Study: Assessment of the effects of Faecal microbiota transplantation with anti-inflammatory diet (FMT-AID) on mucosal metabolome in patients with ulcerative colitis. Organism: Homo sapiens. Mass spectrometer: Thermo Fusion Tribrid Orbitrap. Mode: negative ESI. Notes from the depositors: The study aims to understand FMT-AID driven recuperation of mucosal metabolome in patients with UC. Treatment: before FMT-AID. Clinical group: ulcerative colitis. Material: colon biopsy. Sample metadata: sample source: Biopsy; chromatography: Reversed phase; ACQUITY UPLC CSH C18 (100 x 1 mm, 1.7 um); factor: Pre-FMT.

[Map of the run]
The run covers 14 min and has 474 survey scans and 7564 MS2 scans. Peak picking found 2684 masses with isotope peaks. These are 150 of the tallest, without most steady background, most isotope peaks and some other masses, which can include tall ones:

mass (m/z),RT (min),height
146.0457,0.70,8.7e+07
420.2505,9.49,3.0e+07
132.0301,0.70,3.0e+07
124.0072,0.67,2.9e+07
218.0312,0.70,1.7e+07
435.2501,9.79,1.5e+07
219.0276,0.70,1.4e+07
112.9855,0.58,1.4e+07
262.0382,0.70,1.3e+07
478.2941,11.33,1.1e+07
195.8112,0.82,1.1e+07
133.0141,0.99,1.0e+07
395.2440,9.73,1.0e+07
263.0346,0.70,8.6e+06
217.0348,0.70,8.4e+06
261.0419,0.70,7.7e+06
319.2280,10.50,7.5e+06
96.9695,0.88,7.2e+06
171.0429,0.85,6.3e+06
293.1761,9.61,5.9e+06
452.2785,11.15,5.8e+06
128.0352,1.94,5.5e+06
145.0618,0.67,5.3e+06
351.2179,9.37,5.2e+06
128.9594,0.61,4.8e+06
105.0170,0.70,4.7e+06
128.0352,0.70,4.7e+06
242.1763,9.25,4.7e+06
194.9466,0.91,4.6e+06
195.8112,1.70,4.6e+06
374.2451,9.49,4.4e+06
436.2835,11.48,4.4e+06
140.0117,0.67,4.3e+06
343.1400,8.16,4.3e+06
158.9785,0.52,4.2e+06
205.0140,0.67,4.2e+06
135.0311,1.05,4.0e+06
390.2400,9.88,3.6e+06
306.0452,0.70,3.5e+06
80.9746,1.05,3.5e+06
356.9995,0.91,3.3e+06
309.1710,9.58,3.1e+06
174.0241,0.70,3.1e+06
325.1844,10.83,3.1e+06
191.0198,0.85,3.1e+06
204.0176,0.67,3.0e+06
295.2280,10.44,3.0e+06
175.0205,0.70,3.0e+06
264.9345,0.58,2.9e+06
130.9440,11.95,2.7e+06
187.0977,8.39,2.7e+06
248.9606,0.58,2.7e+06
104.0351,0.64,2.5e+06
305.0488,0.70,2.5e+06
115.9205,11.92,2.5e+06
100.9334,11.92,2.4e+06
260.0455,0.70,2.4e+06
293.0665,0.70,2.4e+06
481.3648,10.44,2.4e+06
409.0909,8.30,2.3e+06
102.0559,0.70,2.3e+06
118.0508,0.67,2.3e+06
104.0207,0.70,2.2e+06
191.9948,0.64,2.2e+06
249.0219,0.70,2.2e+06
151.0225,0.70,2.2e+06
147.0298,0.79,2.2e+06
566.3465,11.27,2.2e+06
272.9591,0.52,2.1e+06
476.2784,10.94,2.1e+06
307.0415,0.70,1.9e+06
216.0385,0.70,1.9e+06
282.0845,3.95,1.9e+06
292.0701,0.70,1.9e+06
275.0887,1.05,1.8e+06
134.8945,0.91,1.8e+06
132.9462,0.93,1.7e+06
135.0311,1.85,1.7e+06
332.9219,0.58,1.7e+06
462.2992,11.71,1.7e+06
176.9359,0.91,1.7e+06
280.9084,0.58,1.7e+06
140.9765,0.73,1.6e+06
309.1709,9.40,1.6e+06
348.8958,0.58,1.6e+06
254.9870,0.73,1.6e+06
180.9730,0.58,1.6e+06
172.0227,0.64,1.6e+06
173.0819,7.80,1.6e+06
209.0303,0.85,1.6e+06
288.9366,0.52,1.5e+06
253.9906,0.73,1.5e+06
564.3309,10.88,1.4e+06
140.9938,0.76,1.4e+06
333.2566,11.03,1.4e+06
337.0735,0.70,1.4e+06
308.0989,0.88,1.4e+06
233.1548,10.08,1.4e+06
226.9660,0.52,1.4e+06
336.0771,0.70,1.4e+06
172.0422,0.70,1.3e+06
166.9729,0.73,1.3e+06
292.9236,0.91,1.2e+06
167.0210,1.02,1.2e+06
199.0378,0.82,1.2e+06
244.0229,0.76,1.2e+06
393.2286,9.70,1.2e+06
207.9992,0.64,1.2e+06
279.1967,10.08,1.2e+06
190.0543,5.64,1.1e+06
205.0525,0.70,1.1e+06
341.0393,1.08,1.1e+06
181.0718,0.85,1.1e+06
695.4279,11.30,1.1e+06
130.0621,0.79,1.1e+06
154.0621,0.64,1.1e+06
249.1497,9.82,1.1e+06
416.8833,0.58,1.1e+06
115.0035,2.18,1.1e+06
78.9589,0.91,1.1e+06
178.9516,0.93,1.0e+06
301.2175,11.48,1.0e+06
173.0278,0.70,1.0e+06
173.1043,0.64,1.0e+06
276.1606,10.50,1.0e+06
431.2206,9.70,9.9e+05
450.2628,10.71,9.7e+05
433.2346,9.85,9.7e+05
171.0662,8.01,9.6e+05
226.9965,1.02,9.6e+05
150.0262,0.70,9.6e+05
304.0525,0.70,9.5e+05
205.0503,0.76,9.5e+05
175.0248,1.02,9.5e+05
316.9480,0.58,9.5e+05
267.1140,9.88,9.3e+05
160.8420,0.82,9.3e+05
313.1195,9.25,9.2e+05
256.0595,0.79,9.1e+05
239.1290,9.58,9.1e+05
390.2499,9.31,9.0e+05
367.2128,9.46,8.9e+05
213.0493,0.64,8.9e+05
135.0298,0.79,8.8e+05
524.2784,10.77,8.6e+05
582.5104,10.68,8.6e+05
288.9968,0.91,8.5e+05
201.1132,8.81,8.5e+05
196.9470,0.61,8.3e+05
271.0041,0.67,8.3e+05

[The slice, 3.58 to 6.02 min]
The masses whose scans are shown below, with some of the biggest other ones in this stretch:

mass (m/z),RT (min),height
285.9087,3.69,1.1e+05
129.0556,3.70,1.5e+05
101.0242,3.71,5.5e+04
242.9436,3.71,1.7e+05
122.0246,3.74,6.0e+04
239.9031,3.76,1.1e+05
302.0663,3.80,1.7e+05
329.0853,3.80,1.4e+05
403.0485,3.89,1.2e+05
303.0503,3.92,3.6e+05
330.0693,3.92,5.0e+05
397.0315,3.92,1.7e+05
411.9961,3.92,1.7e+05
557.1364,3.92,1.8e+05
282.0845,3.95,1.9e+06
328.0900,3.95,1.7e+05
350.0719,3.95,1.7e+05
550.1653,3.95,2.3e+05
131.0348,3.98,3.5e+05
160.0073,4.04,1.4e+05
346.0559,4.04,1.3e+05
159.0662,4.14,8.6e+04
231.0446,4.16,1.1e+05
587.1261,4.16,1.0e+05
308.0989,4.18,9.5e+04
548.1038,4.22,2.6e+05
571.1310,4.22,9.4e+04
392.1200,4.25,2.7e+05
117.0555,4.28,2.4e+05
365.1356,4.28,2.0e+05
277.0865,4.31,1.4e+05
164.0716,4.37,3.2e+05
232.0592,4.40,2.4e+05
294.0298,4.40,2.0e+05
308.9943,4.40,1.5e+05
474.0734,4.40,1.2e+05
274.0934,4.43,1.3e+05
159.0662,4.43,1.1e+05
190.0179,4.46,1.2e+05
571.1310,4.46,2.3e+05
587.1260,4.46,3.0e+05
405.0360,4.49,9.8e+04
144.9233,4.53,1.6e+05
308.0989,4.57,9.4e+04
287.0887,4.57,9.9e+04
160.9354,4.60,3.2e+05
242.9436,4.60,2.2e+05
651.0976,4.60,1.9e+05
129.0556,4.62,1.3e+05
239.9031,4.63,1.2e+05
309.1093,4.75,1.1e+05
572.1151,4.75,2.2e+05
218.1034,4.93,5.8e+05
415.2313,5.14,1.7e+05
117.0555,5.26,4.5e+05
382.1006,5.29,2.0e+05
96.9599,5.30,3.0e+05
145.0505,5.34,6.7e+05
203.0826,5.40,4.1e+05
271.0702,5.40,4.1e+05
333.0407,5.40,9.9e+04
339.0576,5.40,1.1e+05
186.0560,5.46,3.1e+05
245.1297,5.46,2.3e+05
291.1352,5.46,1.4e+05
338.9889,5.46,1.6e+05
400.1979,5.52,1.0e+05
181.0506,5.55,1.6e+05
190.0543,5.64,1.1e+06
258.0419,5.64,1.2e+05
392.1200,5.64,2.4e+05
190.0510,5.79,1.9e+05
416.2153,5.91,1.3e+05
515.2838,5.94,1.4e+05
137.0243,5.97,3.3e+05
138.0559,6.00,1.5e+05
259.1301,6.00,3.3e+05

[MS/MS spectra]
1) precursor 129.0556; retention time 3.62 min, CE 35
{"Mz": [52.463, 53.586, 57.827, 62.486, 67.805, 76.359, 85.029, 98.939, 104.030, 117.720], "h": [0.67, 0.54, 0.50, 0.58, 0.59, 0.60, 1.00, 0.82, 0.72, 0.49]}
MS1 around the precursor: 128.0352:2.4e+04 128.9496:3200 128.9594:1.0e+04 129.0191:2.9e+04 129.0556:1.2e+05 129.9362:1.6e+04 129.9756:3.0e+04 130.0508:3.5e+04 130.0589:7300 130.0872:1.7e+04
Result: Tentative composition C6H9O3-. Some main peaks are unassigned, so the spectrum may be mixed.

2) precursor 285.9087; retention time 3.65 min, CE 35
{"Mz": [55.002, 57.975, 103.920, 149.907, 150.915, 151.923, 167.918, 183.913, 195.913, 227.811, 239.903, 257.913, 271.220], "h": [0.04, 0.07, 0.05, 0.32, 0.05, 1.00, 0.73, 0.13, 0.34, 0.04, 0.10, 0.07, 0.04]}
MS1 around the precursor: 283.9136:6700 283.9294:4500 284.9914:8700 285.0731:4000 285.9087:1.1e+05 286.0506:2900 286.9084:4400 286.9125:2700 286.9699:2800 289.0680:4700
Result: Likely inorganic or metal-containing ion. (p = 0.80)

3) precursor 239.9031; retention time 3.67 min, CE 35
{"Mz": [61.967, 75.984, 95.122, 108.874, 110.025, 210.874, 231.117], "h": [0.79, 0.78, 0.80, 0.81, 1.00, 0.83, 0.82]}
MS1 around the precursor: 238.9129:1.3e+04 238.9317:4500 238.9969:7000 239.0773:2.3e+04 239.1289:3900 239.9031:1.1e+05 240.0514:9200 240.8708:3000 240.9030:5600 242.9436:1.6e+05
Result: Likely inorganic or metal-containing ion. A better scan would help confirm this. (p = 0.78)

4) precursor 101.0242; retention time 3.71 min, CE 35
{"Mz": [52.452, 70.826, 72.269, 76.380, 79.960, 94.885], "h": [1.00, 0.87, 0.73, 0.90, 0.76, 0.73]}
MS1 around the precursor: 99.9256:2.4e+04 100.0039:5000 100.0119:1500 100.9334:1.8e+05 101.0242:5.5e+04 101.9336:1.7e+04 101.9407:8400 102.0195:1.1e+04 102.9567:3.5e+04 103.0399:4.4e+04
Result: Ion formula C4H5O3-; adduct and structure open. A better scan would help confirm this. Some main peaks are unassigned, so the spectrum may be mixed. The spectrum may be mixed.

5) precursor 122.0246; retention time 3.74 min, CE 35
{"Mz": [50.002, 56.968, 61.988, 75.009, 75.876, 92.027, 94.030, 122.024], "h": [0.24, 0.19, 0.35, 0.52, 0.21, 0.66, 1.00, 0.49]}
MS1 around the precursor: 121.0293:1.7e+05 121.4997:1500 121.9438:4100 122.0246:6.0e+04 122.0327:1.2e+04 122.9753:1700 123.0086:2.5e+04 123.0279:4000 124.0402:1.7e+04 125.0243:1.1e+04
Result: Tentative composition C6H4NO2-.

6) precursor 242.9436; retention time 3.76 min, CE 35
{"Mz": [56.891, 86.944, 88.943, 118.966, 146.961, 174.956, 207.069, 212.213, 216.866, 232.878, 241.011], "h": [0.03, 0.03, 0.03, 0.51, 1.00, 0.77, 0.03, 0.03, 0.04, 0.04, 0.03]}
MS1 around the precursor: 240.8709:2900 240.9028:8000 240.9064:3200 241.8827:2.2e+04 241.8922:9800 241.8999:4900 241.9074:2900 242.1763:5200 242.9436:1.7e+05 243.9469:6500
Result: Likely inorganic or metal-containing ion. A better scan would help confirm this. (p = 0.78)

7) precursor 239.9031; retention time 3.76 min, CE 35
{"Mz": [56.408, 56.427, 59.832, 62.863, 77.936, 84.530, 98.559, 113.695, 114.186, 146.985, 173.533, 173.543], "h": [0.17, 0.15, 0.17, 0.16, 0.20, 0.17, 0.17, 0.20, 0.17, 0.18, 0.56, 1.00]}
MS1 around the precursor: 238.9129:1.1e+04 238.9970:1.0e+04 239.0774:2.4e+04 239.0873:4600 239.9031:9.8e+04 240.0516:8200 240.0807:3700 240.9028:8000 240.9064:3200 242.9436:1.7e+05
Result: Likely inorganic or metal-containing ion. A better scan would help confirm this. (p = 0.78)

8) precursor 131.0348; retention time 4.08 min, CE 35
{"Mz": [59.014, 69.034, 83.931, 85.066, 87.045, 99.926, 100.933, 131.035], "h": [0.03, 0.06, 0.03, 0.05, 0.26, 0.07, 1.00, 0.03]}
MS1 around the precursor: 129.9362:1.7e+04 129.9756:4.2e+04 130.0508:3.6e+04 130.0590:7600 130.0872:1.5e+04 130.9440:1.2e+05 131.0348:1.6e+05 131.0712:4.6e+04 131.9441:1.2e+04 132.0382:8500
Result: Ion formula C5H7O4-; adduct and structure open. A better scan would help confirm this. Some main peaks are unassigned, so the spectrum may be mixed. The spectrum may be mixed.

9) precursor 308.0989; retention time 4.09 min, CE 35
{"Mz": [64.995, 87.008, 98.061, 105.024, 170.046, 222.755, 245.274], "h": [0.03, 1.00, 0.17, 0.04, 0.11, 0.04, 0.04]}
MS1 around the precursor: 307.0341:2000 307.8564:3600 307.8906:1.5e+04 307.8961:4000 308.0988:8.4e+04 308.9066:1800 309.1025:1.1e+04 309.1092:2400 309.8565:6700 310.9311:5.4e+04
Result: Tentatively N-acetylneuraminate, CC(=O)NC1C(O)CC(O)(C(=O)O)OC1C(O)C(O)CO (C11H19NO9, [M-H]-). (p = 0.52). Likely class: Organooxygen compounds.
Possible structures for C11H19NO9 [M-H]- (probability):
N-acetylneuraminate, CC(=O)NC1C(O)CC(O)(C(=O)O)OC1C(O)C(O)CO, p=52%
Aceneuramic acid, CC(=O)NC(C(O)CC(=O)C(=O)O)C(O)C(O)C(O)CO, p=8%
none of these, p=40%
Peak assignments:
87.008 C3H3O3-
98.061 C5H8NO-
170.046 C7H8NO4-

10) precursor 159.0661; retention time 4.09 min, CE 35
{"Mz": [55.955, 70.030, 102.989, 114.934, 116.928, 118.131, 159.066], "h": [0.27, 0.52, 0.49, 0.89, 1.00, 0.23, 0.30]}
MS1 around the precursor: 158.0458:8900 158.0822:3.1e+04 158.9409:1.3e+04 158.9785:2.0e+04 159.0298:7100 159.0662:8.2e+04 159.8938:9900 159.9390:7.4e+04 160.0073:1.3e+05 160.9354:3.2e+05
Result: Tentative composition C7H11O4-. A better scan would help confirm this. Some main peaks are unassigned, so the spectrum may be mixed.

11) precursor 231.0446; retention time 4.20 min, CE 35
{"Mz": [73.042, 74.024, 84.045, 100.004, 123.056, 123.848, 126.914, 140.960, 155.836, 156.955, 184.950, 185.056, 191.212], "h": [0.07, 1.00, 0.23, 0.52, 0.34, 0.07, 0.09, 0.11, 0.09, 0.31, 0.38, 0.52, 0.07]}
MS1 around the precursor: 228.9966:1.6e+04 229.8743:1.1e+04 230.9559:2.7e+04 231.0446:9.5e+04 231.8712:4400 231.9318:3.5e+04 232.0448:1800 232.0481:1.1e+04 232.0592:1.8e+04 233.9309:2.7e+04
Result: Ion C8H11N2O4S-, likely [M-H]- of C8H12N2O4S; structure open. (p = 0.95). Likely class: Carboxylic acids and derivatives.
Possible structures for C8H12N2O4S [M-H]- (probability):
2-[(3-acetyl-1,3-thiazolidine-4-carbonyl)amino]acetic acid, CC(=O)N1CSCC1C(=O)NCC(=O)O, p=47%
O=C(O)CNC(=O)CC(=O)C1CSCN1 (in silico), p=5%
none of these, p=48%
Peak assignments:
74.024 C2H4NO2-
84.045 C4H6NO-
100.004 C3H2NO3-
123.056 C6H7N2O-
185.056 C7H9N2O4- (CH2S lost)

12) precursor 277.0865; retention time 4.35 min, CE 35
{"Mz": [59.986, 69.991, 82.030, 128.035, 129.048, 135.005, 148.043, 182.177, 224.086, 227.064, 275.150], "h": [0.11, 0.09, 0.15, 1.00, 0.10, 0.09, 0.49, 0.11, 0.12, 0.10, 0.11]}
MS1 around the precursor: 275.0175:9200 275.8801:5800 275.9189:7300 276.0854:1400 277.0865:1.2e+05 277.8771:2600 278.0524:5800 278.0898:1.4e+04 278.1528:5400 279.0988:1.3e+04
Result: Ion formula C10H17N2O5S-; adduct and structure open. (p = 0.96). Likely class: Carboxylic acids and derivatives.
Peak assignments:
82.030 C4H4NO-
128.035 C5H6NO3-
135.005 C2H3N2O5-
148.043 C5H10NO2S-

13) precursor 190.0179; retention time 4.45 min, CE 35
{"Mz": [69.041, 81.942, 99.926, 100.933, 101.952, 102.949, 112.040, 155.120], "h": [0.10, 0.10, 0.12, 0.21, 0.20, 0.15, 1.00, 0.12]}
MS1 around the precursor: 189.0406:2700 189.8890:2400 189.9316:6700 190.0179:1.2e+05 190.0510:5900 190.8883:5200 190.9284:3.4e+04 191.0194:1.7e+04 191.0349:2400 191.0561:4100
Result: Ion C6H8NO4S-, likely [M-H]- of C6H9NO4S; structure open. (p = 0.96). Likely class: Carboxylic acids and derivatives.
Possible structures for C6H9NO4S [M-H]- (probability):
2-methyl-1,3-thiazolidine-2,4-dicarboxylic acid, CC1(C(=O)O)NC(C(=O)O)CS1, p=14%
2-(2-oxopropanoylamino)-3-sulfanylpropanoic acid, CC(=O)C(=O)NC(CS)C(=O)O (in silico), p=4%
none of these, p=82%
Peak assignments:
112.040 C5H6NO2- (CH2O2S lost)

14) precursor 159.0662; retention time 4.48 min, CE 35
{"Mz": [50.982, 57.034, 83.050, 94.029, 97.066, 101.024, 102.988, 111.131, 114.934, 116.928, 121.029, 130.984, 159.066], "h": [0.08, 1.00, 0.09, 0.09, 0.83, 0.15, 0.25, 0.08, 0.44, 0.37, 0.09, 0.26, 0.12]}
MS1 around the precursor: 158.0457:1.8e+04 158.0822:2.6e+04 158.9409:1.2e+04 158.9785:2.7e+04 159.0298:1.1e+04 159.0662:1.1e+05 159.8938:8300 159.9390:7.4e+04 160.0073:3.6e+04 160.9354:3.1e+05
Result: Ion formula C7H11O4-; adduct and structure open. (p = 0.99).
Peak assignments:
57.034 C3H5O-
83.050 C5H7O- (C2H4O3 lost)
97.066 C6H9O- (CH2O3 lost)
101.024 C4H5O3- (C3H6O lost)
159.066 precursor

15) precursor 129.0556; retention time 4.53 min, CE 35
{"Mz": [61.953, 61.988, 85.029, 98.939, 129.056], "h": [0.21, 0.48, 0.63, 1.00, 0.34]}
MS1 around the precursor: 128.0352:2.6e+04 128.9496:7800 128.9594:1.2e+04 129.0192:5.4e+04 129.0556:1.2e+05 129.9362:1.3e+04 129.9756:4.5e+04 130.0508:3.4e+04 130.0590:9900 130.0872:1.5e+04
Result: Ion formula C6H9O3-; adduct and structure open. A better scan would help confirm this. Some main peaks are unassigned, so the spectrum may be mixed.

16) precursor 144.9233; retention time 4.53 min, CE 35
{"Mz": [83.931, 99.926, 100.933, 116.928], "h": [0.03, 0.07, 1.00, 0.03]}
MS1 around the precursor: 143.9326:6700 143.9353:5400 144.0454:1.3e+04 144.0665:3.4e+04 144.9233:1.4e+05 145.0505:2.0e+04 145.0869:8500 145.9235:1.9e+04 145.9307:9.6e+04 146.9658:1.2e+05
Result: Likely inorganic or metal-containing ion. (p = 0.80)

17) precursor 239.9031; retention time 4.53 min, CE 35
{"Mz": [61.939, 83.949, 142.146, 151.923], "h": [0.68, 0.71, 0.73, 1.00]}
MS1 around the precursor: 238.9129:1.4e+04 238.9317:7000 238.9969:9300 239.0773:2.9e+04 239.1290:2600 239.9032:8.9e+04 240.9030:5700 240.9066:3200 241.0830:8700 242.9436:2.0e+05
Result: Likely inorganic or metal-containing ion. (p = 0.65)

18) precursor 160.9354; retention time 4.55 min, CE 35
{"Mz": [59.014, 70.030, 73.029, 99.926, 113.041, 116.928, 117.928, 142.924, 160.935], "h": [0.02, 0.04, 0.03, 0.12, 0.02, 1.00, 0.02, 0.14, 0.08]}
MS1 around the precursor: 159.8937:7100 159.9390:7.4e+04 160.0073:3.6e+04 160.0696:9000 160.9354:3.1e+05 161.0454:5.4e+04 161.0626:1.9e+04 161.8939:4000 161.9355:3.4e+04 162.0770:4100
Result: Likely inorganic or metal-containing ion. (p = 0.80)

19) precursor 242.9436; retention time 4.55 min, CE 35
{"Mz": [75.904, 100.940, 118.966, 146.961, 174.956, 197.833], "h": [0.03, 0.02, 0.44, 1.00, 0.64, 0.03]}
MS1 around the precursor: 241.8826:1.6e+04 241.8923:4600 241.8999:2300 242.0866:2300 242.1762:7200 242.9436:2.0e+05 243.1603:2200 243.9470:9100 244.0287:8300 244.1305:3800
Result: Likely inorganic or metal-containing ion. A better scan would help confirm this. (p = 0.78)

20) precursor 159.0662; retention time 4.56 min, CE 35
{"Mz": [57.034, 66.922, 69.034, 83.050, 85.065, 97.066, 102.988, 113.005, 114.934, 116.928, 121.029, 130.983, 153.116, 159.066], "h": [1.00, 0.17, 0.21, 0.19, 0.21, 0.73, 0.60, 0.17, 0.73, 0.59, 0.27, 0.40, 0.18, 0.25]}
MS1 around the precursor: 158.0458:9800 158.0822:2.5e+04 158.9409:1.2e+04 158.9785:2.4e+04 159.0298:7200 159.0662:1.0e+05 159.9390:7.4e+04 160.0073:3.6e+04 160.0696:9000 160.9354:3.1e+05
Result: Ion formula C7H11O4-; adduct and structure open. Some main peaks are unassigned, so the spectrum may be mixed.

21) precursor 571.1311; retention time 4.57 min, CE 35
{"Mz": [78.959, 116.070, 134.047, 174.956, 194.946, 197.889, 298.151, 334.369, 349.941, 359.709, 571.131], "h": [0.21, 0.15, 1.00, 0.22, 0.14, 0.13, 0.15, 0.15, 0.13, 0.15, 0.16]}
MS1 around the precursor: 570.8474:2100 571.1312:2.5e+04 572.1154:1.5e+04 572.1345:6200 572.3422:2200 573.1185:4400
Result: Tentatively CpA, Nc1ccn(C2OC(CO)C(OP(=O)(O)OCC3OC(n4cnc5c(N)ncnc54)C(O)C3O)C2O)c(=O)n1 or a related isomer (C19H25N8O11P, [M-H]-). (p = 0.68).
Possible structures for C19H25N8O11P [M-H]- (probability):
CpA, Nc1ccn(C2OC(CO)C(OP(=O)(O)OCC3OC(n4cnc5c(N)ncnc54)C(O)C3O)C2O)c(=O)n1, p=12%
Nc1ccn(C2OC(COP(=O)(O)OC3C(CO)OC(n4cnc5c(N)ncnc54)C3O)C(O)C2O)c(=O)n1, p=10%
Nc1ccn(C2OC(COP(=O)(O)OC3C(O)C(CO)OC3n3cnc4c(N)ncnc43)C(O)C2O)c(=O)n1, p=5%
none of these, p=73%
Peak assignments:
78.959 O3P-
134.047 C5H4N5-
571.131 precursor

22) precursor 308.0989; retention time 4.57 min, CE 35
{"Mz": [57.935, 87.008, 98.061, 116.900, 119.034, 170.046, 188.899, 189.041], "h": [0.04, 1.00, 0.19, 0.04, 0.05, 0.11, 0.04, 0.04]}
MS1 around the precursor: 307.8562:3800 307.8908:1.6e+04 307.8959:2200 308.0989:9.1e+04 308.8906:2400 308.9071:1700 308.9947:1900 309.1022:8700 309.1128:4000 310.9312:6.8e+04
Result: Tentatively N-acetylneuraminate, CC(=O)NC1C(O)CC(O)(C(=O)O)OC1C(O)C(O)CO (C11H19NO9, [M-H]-). (p = 0.52). Likely class: Organooxygen compounds.
Possible structures for C11H19NO9 [M-H]- (probability):
N-acetylneuraminate, CC(=O)NC1C(O)CC(O)(C(=O)O)OC1C(O)C(O)CO, p=52%
Aceneuramic acid, CC(=O)NC(C(O)CC(=O)C(=O)O)C(O)C(O)C(O)CO, p=8%
none of these, p=40%
Peak assignments:
87.008 C3H3O3-
98.061 C5H8NO-
119.034 C4H7O4-
170.046 C7H8NO4-

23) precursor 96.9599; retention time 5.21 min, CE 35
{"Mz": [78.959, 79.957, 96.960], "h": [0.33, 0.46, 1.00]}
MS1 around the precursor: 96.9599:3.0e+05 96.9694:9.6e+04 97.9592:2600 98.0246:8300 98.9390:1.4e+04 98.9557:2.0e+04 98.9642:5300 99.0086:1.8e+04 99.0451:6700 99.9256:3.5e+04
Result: Ion formula HO4S-; adduct and structure open. May be an in-source fragment. (p = 0.94)

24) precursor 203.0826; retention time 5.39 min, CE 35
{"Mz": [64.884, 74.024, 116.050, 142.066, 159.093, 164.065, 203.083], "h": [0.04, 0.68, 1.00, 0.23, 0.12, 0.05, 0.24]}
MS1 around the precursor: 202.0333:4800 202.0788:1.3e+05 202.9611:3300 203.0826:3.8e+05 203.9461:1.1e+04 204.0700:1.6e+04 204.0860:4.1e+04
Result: Ion formula C11H11N2O2-; adduct and structure open. (p = 1.00). Likely class: Indoles and derivatives.
Peak assignments:
74.024 C2H4NO2-
116.050 C8H6N- (C3H5NO2 lost)
142.066 C10H8N- (CH3NO2 lost)
159.093 C10H11N2- (CO2 lost)
203.083 precursor

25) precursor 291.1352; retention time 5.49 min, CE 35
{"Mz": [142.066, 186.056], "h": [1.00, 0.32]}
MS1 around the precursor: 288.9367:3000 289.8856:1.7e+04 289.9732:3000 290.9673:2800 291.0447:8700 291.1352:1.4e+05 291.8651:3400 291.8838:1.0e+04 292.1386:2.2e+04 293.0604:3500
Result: Tentative composition C15H19N2O4-. Another ion of the same compound would help confirm this. (p = 0.83).
Peak assignments:
142.066 C10H8N-
186.056 C11H8NO2-

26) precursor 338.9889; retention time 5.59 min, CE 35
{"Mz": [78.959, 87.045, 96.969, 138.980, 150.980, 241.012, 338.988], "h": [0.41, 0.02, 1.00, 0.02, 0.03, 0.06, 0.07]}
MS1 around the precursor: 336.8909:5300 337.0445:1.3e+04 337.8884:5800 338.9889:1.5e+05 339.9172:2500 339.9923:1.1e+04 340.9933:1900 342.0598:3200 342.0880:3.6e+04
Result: Ion C6H13O12P2-, likely [M-H]- of C6H14O12P2; structure open. (p = 0.99). Likely class: Organooxygen compounds.
Peak assignments:
78.959 O3P-
96.969 H2O4P-
241.012 C6H10O8P- (H3PO4 lost)
338.988 precursor

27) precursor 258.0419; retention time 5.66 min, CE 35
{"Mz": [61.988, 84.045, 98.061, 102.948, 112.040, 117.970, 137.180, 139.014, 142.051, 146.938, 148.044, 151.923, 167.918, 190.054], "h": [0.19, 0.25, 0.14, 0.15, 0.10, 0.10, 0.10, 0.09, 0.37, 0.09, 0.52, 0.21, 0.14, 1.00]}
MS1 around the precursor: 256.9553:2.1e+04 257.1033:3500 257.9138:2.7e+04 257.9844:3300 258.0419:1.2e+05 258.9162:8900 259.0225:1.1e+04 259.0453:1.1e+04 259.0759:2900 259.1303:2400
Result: Ion formula C8H13NNaO5S-; adduct and structure open. (p = 0.94). Likely class: Carboxylic acids and derivatives. Another ion of the same compound would help confirm this.
Peak assignments:
84.045 C4H6NO-
98.061 C5H8NO-
112.040 C5H6NO2-
142.051 C6H8NO3-
148.044 C5H10NO2S-
190.054 C7H12NO3S- (CHNaO2 lost)

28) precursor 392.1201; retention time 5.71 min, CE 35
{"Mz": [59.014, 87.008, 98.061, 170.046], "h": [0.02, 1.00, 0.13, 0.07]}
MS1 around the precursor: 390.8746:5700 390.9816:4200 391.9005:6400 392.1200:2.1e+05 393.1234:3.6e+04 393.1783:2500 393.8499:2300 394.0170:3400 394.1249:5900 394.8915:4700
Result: Ion C15H22NO11-, likely [M-H]- of C15H23NO11; structure open. (p = 0.92). Likely class: Organooxygen compounds.
Possible structures for C15H23NO11 [M-H]- (probability):
CC(=O)NC1C(O)CC(O)(C(=O)O)OC1C(O)C(COC(C)=O)OC(C)=O, p=18%
CC(=O)NC1C(O)CC(O)(C(=O)O)OC1C(OC(C)=O)C(O)COC(C)=O, p=12%
CC(=O)NC(C(O)CC(=O)C(=O)O)C(O)C(OC(C)=O)C(O)COC(C)=O, p=3%
none of these, p=67%
Peak assignments:
87.008 C3H3O3-
98.061 C5H8NO-
170.046 C7H8NO4-

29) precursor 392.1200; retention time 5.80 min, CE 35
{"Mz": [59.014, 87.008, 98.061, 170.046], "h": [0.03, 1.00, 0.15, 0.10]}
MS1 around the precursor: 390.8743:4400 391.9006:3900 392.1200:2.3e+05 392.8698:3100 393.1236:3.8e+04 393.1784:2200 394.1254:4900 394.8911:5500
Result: Ion C15H22NO11-, likely [M-H]- of C15H23NO11; structure open. (p = 0.92). Likely class: Organooxygen compounds.
Possible structures for C15H23NO11 [M-H]- (probability):
CC(=O)NC1C(O)CC(O)(C(=O)O)OC1C(O)C(COC(C)=O)OC(C)=O, p=18%
CC(=O)NC1C(O)CC(O)(C(=O)O)OC1C(OC(C)=O)C(O)COC(C)=O, p=12%
CC(=O)NC(C(O)CC(=O)C(=O)O)C(O)C(OC(C)=O)C(O)COC(C)=O, p=3%
none of these, p=67%
Peak assignments:
87.008 C3H3O3-
98.061 C5H8NO-
170.046 C7H8NO4-

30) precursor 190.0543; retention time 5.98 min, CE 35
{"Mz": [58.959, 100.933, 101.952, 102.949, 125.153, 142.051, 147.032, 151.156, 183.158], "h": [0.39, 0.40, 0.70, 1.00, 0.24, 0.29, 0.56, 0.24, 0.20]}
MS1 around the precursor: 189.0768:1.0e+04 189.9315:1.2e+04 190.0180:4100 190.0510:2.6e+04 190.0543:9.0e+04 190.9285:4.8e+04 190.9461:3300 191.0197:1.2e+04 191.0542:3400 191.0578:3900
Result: Ion formula C7H12NO3S-; adduct and structure open. A better scan would help confirm this. Some main peaks are unassigned, so the spectrum may be mixed.

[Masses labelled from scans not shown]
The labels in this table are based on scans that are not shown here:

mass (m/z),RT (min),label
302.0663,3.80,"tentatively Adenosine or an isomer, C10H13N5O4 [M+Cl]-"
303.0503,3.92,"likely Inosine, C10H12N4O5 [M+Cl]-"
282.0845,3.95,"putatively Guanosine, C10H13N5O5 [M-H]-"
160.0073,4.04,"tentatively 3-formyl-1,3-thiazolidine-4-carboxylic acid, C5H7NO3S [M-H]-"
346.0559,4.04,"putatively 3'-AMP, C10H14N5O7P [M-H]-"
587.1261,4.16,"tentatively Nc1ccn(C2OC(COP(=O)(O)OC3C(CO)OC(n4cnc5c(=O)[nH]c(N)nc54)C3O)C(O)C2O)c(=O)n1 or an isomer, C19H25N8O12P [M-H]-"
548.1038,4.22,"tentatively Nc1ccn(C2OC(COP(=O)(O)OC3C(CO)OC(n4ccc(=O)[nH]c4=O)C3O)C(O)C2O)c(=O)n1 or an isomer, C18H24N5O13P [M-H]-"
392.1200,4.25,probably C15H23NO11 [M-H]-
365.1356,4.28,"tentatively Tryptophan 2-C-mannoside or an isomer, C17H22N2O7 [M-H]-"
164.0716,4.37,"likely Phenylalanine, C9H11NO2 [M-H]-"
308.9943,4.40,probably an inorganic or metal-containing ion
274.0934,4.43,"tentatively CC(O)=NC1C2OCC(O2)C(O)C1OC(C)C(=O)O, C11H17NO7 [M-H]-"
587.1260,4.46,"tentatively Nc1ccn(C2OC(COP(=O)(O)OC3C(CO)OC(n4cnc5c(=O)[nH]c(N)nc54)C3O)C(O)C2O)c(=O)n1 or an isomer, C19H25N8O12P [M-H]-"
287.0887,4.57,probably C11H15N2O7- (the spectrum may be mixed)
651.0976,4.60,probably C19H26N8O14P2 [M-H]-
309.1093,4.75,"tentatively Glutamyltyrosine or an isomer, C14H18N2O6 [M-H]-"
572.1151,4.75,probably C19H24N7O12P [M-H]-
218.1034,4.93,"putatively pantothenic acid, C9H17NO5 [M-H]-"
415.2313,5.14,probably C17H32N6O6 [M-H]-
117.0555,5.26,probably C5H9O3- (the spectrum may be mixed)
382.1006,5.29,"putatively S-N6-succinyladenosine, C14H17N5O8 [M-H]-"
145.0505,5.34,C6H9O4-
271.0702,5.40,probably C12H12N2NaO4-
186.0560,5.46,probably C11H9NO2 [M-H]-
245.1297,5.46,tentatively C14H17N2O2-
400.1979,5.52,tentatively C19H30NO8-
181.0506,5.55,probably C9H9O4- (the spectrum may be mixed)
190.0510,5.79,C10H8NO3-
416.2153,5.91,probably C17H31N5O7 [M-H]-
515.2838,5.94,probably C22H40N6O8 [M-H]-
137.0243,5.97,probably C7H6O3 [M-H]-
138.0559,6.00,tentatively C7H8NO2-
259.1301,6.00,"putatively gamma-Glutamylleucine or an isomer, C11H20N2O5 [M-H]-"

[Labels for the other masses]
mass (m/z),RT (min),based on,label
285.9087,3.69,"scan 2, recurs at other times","probably an inorganic or metal-containing ion (perhaps background, or a peak's tail)"
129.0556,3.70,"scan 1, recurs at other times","tentatively C6H9O3- (the spectrum may be mixed) (perhaps background, or a peak's tail)"
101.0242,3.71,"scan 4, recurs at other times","probably C4H5O3- (the spectrum may be mixed) (perhaps background, or a peak's tail)"
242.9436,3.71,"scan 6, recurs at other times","probably an inorganic or metal-containing ion (perhaps background, or a peak's tail)"
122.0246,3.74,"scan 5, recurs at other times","tentatively C6H4NO2- (perhaps background, or a peak's tail)"
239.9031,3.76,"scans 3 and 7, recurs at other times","probably an inorganic or metal-containing ion (perhaps background, or a peak's tail)"
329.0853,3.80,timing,probably [M+NO3]- of the molecule that gives 302.0663 (tentatively Adenosine or an isomer)
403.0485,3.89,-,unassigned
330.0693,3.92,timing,probably [M+NO3]- of the molecule that gives 303.0503 (likely Inosine)
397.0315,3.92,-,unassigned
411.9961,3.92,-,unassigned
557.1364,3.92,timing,probably [2M+Na-2H]- of the molecule that gives 303.0503 (likely Inosine)
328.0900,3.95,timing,probably [M+HCOO]- of the molecule that gives 282.0845 (putatively Guanosine)
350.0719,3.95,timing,probably [M-H+HCOONa]- of the molecule that gives 282.0845 (putatively Guanosine)
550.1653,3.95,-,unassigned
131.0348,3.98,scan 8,probably C5H7O4- (the spectrum may be mixed)
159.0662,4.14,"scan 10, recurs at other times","tentatively C7H11O4- (the spectrum may be mixed) (perhaps background, or a peak's tail)"
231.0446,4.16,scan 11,probably C8H12N2O4S [M-H]-
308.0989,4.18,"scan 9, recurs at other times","tentatively N-acetylneuraminate, C11H19NO9 [M-H]- (perhaps background, or a peak's tail)"
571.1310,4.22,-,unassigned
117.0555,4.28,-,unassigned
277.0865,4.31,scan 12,C10H17N2O5S-
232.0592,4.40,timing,probably [M-H+HCOONa]- of the molecule that gives 164.0716 (likely Phenylalanine)
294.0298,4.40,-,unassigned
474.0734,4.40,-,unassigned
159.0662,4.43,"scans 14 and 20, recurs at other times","C7H11O4- (perhaps background, or a peak's tail)"
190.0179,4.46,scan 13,probably C6H9NO4S [M-H]-
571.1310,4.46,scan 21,"tentatively CpA or an isomer, C19H25N8O11P [M-H]-"
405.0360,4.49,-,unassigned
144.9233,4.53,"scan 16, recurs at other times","probably an inorganic or metal-containing ion (perhaps background, or a peak's tail)"
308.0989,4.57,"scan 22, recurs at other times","tentatively N-acetylneuraminate, C11H19NO9 [M-H]- (perhaps background, or a peak's tail)"
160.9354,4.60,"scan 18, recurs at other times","probably an inorganic or metal-containing ion (perhaps background, or a peak's tail)"
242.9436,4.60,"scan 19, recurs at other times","probably an inorganic or metal-containing ion (perhaps background, or a peak's tail)"
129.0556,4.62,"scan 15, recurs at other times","probably C6H9O3- (the spectrum may be mixed) (perhaps background, or a peak's tail)"
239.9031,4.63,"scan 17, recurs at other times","probably an inorganic or metal-containing ion (perhaps background, or a peak's tail)"
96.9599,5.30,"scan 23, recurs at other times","probably HO4S- (perhaps background, or a peak's tail)"
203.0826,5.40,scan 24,C11H11N2O2-
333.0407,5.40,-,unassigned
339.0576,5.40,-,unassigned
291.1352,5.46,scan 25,tentatively C15H19N2O4-
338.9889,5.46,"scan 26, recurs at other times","probably C6H14O12P2 [M-H]- (perhaps background, or a peak's tail)"
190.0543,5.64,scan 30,probably C7H12NO3S- (the spectrum may be mixed)
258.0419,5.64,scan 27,probably C8H13NNaO5S-
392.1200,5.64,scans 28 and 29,probably C15H23NO11 [M-H]-

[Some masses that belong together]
- At 3.80 min, 2 masses probably come from one molecule, tentatively Adenosine or an isomer (C10H13N5O4): 302.0663 [M+Cl]- and 329.0853 [M+NO3]-.
- At 3.92 min, 3 masses probably come from one molecule, likely Inosine (C10H12N4O5): 303.0503 [M+Cl]-, 330.0693 [M+NO3]- and 557.1364 [2M+Na-2H]-.
- At 3.95 min, 3 masses probably come from one molecule, putatively Guanosine (C10H13N5O5): 282.0845 [M-H]-, 328.0900 [M+HCOO]- and 350.0719 [M-H+HCOONa]-.
- At 4.37 min, 2 masses probably come from one molecule, likely Phenylalanine (C9H11NO2): 164.0716 [M-H]- and 232.0592 [M-H+HCOONa]-.